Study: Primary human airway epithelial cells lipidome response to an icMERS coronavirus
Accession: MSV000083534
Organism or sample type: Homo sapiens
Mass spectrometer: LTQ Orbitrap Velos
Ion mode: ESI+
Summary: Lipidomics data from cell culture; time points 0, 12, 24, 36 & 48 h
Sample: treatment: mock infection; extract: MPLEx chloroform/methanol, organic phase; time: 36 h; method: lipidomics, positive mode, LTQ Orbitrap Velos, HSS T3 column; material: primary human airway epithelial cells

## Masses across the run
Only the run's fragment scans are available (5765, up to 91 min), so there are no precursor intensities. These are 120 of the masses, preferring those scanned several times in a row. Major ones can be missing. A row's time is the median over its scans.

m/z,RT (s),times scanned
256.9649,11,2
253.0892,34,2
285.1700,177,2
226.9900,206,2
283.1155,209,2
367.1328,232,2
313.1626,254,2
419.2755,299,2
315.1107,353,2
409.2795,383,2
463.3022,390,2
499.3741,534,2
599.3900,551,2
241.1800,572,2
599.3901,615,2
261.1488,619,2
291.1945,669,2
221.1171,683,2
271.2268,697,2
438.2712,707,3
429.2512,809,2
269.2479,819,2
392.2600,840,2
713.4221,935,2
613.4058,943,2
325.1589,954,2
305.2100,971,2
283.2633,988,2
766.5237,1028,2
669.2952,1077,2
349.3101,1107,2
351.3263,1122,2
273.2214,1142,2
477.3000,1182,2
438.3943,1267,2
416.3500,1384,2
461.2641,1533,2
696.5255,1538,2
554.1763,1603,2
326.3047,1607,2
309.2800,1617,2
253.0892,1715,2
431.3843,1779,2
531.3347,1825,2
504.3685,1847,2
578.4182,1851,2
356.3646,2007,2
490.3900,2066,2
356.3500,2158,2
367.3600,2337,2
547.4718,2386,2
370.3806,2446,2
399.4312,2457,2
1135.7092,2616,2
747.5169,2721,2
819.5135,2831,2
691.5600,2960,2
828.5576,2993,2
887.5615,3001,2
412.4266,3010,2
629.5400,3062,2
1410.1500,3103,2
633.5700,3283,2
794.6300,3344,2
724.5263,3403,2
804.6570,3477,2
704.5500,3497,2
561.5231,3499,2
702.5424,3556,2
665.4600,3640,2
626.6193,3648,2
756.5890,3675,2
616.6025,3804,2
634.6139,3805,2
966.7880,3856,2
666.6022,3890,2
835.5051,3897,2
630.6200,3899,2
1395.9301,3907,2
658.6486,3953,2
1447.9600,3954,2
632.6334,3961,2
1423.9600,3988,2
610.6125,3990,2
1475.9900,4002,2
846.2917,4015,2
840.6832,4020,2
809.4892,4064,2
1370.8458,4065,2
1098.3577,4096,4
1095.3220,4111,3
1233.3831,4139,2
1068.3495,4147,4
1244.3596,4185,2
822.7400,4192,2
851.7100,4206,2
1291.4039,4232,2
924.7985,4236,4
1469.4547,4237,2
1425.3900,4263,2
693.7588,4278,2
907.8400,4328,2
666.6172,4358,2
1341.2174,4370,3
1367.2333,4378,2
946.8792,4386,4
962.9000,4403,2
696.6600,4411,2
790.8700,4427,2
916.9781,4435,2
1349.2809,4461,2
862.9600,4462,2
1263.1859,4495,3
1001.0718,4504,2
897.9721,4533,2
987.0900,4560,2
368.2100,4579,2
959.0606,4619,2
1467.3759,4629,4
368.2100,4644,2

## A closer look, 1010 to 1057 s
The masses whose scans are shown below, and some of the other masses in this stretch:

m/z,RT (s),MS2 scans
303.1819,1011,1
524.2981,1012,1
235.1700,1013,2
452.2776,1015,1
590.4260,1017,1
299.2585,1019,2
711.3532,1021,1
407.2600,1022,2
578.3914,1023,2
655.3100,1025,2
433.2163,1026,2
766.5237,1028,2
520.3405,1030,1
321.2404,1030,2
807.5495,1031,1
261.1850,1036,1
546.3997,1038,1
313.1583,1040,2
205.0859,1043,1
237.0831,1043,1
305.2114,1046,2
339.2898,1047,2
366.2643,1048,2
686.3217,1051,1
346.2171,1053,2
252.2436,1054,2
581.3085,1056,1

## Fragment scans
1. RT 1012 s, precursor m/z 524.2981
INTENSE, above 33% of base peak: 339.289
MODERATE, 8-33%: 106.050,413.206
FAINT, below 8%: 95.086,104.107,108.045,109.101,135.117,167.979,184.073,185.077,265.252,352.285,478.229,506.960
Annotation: Likely formula C24H46NO9P ([M+H]+, ion C24H47NO9P+). Class: Glycerophospholipids.
Assigned peaks:
- 413.206: C21H34O6P+
- 339.289: C21H39O3+
- 184.073: C5H15NO4P+
- 106.050: C3H8NO3+

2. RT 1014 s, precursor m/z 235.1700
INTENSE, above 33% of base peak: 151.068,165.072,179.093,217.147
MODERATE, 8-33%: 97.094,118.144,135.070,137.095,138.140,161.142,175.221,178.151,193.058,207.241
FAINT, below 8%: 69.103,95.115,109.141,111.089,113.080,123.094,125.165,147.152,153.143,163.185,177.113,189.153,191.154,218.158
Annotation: Composition C15H23O2+; not identified further. This scan alone may not settle the call. Much of the strong signal is not assigned to this ion.

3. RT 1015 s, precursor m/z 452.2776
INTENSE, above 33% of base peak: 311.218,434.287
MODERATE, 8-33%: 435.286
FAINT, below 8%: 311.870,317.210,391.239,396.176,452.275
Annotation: Tentative composition C21H43NO7P+. This scan alone may not settle the call. Much of the strong signal is not assigned to this ion.

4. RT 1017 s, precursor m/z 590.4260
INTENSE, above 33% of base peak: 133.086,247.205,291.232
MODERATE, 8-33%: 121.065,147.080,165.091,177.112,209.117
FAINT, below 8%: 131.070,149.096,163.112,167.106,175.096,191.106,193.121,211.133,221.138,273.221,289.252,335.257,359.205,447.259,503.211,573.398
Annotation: Tentatively CCCCCCCCCc1ccc(OCCOCCOCCOCCOCCOCCOCCOCCO)cc1 or a related isomer (C31H56O9, [M+NH4]+).
Assigned peaks:
- 447.259: C22H39O9+
- 291.232: C19H31O2+
- 273.221: C19H29O+
- 247.205: C17H27O+
- 209.117: C12H17O3+
- 191.106: C12H15O2+
- 165.091: C10H13O2+
- 149.096: C10H13O+
- 147.080: C10H11O+
- 131.070: C6H11O3+
- 121.065: C8H9O+
Structure candidates for C31H56O9 [M+NH4]+, most likely first:
- CCCCCCCCCc1ccc(OCCOCCOCCOCCOCCOCCOCCOCCO)cc1 29%
- CCCCCCC(C)(C)c1ccc(OCCOCCOCCOCCOCCOCCOCCOCCO)cc1 6%
- CCC(C)CCC(CC)c1ccc(OCCOCCOCCOCCOCCOCCOCCOCCO)cc1 4%
- CCCCC(CCCC)c1ccc(OCCOCCOCCOCCOCCOCCOCCOCCO)cc1 4%
- CCCCCC(C)(CC)c1ccc(OCCOCCOCCOCCOCCOCCOCCOCCO)cc1 3%
- none of these 54%

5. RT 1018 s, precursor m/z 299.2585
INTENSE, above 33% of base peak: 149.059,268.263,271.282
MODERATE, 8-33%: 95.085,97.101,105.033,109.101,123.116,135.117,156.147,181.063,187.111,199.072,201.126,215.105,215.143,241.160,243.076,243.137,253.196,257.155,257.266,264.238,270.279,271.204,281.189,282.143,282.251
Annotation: Tentative composition C18H35O3+. This scan alone may not settle the call.

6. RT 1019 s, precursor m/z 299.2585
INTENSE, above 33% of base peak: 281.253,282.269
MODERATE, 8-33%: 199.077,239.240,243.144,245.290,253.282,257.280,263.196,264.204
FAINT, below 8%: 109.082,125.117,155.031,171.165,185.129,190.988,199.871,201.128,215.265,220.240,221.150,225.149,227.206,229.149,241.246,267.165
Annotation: Likely formula C18H34O3 ([M+H]+, ion C18H35O3+). Much of the strong signal is not assigned to this ion.

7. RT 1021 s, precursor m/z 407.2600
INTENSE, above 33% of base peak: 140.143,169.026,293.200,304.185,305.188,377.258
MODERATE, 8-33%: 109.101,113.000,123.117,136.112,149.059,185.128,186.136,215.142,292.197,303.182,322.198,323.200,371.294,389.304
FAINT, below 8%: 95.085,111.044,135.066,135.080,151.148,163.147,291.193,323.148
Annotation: Small ions: 151.148 C11H19+, 140.143 C9H18N+, 136.112 C9H14N+, 123.117 C9H15+, 109.101 C8H13+, 95.085 C7H11+. No formula scored well. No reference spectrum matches.

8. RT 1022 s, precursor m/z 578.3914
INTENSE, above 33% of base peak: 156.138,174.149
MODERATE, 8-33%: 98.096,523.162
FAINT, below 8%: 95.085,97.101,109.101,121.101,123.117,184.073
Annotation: Small ions: 98.096 C6H12N+, 95.085 C7H11+. Candidate ion formulas, none certain: C29H56NO10+, score 0.17. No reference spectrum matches.

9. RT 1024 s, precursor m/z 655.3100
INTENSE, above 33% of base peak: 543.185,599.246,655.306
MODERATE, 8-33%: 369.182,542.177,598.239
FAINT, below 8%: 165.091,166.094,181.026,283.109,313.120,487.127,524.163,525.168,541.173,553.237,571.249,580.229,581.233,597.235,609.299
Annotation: Mass differences fit C4H8 to 599.246. Candidate ion formulas, none certain: C29H52O14P+, score 0.38. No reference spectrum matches.

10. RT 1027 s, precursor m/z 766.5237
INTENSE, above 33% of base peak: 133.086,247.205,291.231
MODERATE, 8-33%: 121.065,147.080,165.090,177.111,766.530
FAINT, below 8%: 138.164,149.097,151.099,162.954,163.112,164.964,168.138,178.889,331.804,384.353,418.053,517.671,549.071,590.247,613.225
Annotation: Tentatively CCCCCCCCCc1ccc(OCCOCCOCCOCCOCCOCCOCCOCCOCCOCCOCCOCCO)cc1 or a related isomer (C39H72O13, [M+NH4]+). Class: Phenol ethers.
Assigned peaks:
- 766.530: precursor
- 291.231: C19H31O2+
- 247.205: C17H27O+
- 177.111: C8H17O4+
- 168.138: C10H18NO+
- 165.090: C10H13O2+
- 163.112: C11H15O+
- 149.097: C10H13O+
- 147.080: C10H11O+
- 133.086: C6H13O3+
- 121.065: C8H9O+
Structure candidates for C39H72O13 [M+NH4]+, most likely first:
- CCCCCCCCCc1ccc(OCCOCCOCCOCCOCCOCCOCCOCCOCCOCCOCCOCCO)cc1 19%
- CCC(C)CCC(CC)c1ccc(OCCOCCOCCOCCOCCOCCOCCOCCOCCOCCOCCOCCO)cc1 4%
- CCCCCCC(C)(C)c1ccc(OCCOCCOCCOCCOCCOCCOCCOCCOCCOCCOCCOCCO)cc1 3%
- none of these 74%

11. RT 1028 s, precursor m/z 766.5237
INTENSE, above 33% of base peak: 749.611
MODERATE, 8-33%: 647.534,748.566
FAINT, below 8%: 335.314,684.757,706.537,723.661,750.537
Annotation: Composition C39H76NO13+; not identified further. This scan alone may not settle the call. Much of the strong signal is not assigned to this ion.

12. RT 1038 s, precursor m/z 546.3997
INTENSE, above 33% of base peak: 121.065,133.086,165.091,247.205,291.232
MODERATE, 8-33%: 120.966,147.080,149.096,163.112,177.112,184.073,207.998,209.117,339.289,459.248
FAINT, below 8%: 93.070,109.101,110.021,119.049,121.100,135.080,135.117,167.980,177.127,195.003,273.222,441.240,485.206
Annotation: Tentatively CCCCCCCCCc1ccc(OCCOCCOCCOCCOCCOCCOCCO)cc1 or a related isomer (C29H52O8, [M+NH4]+).
Assigned peaks:
- 339.289: C21H39O3+
- 291.232: C19H31O2+
- 247.205: C17H27O+
- 209.117: C12H17O3+
- 165.091: C10H13O2+
- 163.112: C11H15O+
- 149.096: C10H13O+
- 147.080: C10H11O+
- 135.080: C9H11O+
- 121.065: C8H9O+
- 93.070: C7H9+
Structure candidates for C29H52O8 [M+NH4]+, most likely first:
- CCCCCCCCCc1ccc(OCCOCCOCCOCCOCCOCCOCCO)cc1 18%
- CCCCCCC(C)(C)c1ccc(OCCOCCOCCOCCOCCOCCOCCO)cc1 17%
- none of these 65%

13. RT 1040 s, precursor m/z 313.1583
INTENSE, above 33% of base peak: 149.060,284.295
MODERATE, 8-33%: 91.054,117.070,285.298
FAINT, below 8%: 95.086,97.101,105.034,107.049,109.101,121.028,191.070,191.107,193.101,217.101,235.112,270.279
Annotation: Small ions: 117.070 C9H9+, 91.054 C7H7+. Commonly read as 91.054 (benzyl or tropylium), though other structures fit. No formula scored well. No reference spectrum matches.

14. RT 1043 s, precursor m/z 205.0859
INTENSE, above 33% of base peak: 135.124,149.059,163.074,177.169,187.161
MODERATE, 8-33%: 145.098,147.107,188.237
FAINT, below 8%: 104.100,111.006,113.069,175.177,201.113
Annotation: Tentative composition C12H13O3+. Much of the strong signal is not assigned to this ion.

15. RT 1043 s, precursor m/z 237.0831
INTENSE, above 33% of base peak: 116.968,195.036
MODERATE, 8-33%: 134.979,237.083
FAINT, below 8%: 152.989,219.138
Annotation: Reads as inorganic or metal-containing ion.

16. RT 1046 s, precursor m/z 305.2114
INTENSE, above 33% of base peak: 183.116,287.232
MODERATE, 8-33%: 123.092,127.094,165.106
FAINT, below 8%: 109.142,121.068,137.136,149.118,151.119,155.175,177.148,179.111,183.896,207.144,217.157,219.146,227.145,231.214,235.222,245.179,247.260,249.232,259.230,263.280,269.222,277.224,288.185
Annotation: Composition C19H29O3+; not identified further. This scan alone may not settle the call. Much of the strong signal is not assigned to this ion.

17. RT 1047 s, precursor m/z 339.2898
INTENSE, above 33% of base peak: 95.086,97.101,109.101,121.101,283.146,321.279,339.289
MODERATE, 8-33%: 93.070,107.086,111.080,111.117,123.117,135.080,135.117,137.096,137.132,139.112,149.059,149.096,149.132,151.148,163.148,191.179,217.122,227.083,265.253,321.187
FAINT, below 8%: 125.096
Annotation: Composition C21H39O3+; not identified further.
Assigned peaks:
- 339.289: precursor
- 321.279: C21H37O2+ (loss of H2O)
- 265.253: C18H33O+ (loss of C3H6O2)
- 191.179: C14H23+
- 163.148: C12H19+
- 151.148: C11H19+
- 149.132: C11H17+
- 149.096: C10H13O+
- 139.112: C9H15O+
- 137.132: C10H17+
- 137.096: C9H13O+
- 135.117: C10H15+
- 135.080: C9H11O+
- 125.096: C8H13O+
- 123.117: C9H15+
- 121.101: C9H13+
- 111.117: C8H15+
- 111.080: C7H11O+
- 109.101: C8H13+
- 107.086: C8H11+
- 97.101: C7H13+
- 95.086: C7H11+
- 93.070: C7H9+

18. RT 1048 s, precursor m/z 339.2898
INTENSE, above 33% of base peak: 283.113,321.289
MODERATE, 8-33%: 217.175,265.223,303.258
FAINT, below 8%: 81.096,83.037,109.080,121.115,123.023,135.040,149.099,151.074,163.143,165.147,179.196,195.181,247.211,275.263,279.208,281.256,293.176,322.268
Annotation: Composition C21H39O3+; not identified further. This scan alone may not settle the call. Much of the strong signal is not assigned to this ion.

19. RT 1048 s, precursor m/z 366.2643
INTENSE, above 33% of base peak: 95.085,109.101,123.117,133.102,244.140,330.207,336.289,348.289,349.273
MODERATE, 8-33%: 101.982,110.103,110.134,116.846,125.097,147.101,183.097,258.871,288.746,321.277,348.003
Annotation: Tentative composition C21H36NO4+.

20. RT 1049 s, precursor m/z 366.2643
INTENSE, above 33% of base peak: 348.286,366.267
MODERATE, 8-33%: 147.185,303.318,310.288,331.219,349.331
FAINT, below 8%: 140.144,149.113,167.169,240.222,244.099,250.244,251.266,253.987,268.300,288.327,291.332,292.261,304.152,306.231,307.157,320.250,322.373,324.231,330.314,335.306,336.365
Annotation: Tentative composition C21H36NO4+. This scan alone may not settle the call. Much of the strong signal is not assigned to this ion.

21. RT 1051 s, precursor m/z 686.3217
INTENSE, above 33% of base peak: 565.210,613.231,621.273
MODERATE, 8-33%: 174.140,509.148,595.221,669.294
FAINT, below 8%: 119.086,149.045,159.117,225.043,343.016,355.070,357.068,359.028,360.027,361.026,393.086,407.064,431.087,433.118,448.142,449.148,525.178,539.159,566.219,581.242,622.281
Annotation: Mass differences fit NH3 to 669.294. No formula scored well. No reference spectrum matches.

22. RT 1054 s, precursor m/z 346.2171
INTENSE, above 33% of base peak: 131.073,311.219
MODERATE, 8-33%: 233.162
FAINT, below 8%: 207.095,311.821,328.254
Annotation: Tentative composition C24H28NO+. This scan alone may not settle the call. Much of the strong signal is not assigned to this ion.

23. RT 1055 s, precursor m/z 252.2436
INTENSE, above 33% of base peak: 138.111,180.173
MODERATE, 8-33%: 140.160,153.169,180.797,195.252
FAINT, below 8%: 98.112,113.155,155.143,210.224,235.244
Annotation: Composition C15H30N3+; not identified further. This scan alone may not settle the call. Much of the strong signal is not assigned to this ion.

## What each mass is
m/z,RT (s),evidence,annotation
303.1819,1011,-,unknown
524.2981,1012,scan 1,probably C24H46NO9P [M+H]+
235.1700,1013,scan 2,probably C15H23O2+ (the spectrum may be mixed)
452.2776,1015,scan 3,tentatively C21H43NO7P+ (the spectrum may be mixed)
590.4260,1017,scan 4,"tentatively CCCCCCCCCc1ccc(OCCOCCOCCOCCOCCOCCOCCOCCO)cc1 or an isomer, C31H56O9 [M+NH4]+, usually a lab contaminant"
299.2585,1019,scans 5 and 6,probably C18H34O3 [M+H]+ (the spectrum may be mixed)
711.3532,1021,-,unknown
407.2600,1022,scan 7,unknown
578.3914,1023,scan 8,unknown
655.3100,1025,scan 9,unknown
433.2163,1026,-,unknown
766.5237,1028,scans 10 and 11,"tentatively CCCCCCCCCc1ccc(OCCOCCOCCOCCOCCOCCOCCOCCOCCOCCOCCOCCO)cc1 or an isomer, C39H72O13 [M+NH4]+, usually a lab contaminant"
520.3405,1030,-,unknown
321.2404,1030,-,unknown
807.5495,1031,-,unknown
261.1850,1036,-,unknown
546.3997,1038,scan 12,"tentatively CCCCCCCCCc1ccc(OCCOCCOCCOCCOCCOCCOCCO)cc1 or an isomer, C29H52O8 [M+NH4]+, usually a lab contaminant"
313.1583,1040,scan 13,unknown
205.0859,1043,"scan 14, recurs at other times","tentatively C12H13O3+ (the spectrum may be mixed) (perhaps background, or a peak's tail)"
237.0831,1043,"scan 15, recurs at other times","probably an inorganic or metal-containing ion (perhaps background, or a peak's tail)"
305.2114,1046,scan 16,probably C19H29O3+ (the spectrum may be mixed)
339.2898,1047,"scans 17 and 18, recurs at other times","C21H39O3+ (perhaps background, or a peak's tail)"
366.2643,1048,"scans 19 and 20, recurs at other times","tentatively C21H36NO4+ (perhaps background, or a peak's tail)"
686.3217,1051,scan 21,unknown
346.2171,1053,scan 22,tentatively C24H28NO+ (the spectrum may be mixed)
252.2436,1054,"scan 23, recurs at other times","probably C15H30N3+ (the spectrum may be mixed) (perhaps background, or a peak's tail)"
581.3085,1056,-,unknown